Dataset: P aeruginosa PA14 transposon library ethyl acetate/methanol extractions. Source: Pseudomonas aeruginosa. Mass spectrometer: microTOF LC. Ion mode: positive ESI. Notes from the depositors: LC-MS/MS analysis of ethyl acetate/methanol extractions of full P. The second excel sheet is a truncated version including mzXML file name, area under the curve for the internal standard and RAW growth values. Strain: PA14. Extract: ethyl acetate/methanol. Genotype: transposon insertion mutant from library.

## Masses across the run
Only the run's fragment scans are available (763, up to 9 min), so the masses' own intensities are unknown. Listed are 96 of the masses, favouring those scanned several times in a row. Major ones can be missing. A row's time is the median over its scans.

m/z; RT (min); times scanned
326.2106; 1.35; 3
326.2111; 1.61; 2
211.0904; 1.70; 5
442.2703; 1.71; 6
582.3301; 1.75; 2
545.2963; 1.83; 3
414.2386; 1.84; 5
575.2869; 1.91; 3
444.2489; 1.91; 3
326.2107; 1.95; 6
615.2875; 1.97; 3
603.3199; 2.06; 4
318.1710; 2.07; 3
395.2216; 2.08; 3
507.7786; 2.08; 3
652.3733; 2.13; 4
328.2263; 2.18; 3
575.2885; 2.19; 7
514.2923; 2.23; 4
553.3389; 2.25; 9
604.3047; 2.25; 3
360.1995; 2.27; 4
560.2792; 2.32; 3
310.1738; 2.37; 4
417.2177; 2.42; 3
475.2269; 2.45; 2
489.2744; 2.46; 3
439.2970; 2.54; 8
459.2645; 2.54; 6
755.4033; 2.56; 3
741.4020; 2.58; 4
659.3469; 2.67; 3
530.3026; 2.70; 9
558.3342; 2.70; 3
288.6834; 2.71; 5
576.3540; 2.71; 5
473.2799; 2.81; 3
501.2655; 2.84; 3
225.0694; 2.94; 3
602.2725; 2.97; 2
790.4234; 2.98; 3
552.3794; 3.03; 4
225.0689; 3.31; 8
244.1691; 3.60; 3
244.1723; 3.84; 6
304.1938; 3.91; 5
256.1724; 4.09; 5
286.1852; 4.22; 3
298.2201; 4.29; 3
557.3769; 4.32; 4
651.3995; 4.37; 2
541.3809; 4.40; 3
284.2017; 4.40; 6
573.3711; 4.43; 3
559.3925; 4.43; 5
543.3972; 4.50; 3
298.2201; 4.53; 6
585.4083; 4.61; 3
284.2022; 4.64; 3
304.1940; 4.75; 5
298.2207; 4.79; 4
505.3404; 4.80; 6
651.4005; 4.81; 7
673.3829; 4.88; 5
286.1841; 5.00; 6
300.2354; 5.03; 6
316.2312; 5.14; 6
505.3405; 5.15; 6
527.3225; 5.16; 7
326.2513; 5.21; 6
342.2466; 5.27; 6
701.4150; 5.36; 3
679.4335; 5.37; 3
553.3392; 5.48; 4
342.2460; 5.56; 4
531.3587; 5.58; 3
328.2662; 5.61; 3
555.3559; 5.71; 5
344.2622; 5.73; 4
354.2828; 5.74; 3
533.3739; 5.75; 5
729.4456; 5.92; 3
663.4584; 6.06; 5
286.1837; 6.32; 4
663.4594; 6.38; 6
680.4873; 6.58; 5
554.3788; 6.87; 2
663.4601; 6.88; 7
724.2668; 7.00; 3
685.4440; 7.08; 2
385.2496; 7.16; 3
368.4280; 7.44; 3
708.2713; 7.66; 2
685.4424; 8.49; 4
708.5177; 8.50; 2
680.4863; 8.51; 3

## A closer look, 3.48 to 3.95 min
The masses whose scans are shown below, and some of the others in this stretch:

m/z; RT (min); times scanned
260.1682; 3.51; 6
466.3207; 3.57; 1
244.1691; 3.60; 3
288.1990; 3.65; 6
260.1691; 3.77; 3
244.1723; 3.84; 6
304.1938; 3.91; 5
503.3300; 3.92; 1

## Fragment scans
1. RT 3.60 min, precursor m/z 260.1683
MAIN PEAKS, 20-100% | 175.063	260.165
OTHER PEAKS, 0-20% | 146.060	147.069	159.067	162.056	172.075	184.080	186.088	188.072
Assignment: Reads as calcium adduct ion (CaC15H26N+).

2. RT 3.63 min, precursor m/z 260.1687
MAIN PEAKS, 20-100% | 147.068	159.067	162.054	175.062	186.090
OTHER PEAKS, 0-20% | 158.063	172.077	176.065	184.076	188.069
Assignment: Reads as calcium adduct ion (CaC15H26N+).

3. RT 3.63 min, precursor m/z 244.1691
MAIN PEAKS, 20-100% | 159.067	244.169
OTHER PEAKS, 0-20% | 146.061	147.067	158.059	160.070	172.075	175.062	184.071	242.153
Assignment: [M+H]+ of C16H21NO, probably HHQ, CCCCCCCc1cc(=O)c2ccccc2[nH]1. Class: Quinolines and derivatives.
Candidates for C16H21NO [M+H]+, with the chance of each: HHQ, CCCCCCCc1cc(=O)c2ccccc2[nH]1: 0.83; not listed: 0.17
Peak assignments: 146.061: C9H8NO+ from *c1cc(=O)c2ccccc2[nH]1; 158.059: C10H8NO+ from *Cc1cc(=O)c2ccccc2[nH]1; 172.075: C11H10NO+ from *CCc1cc(=O)c2ccccc2[nH]1; 244.169: C16H22NO+ precursor

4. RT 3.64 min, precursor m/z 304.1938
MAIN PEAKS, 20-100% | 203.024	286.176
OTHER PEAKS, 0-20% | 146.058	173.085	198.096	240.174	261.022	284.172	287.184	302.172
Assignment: Tentative composition C18H26NO3+. This scan alone may not settle the call. Much of the strong signal is not assigned to this ion.

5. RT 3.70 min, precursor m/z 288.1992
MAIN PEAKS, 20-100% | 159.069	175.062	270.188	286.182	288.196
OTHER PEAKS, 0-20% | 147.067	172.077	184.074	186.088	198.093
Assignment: Tentative composition C18H26NO2+.
Peak assignments: 172.077: C11H10NO+ (C7H16O lost); 270.188: C18H24NO+ (H2O lost); 288.196: C18H26NO2+ precursor

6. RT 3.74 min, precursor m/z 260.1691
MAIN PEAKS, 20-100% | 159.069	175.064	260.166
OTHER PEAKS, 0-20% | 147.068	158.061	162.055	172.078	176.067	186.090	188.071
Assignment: Reads as calcium adduct ion (CaC15H26N+).

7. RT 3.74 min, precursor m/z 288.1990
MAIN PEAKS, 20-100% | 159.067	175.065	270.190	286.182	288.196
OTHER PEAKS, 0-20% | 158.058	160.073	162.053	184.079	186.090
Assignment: Tentative composition C18H26NO2+.

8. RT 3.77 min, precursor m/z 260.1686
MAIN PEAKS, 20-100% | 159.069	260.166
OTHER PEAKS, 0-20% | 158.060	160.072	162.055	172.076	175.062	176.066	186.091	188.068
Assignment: Reads as calcium adduct ion (CaC15H26N+).

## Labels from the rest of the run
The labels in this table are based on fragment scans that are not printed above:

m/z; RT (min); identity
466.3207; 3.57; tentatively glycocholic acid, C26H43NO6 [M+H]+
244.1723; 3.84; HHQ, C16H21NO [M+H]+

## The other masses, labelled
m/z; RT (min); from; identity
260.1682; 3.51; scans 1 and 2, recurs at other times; probably a calcium adduct ion (perhaps background, or a peak's tail)
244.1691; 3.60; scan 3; likely HHQ, C16H21NO [M+H]+
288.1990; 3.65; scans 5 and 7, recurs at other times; tentatively C18H26NO2+ (perhaps background, or a peak's tail)
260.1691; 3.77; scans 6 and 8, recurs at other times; probably a calcium adduct ion (perhaps background, or a peak's tail)
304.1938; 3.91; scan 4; tentatively C18H26NO3+ (the spectrum may be mixed)
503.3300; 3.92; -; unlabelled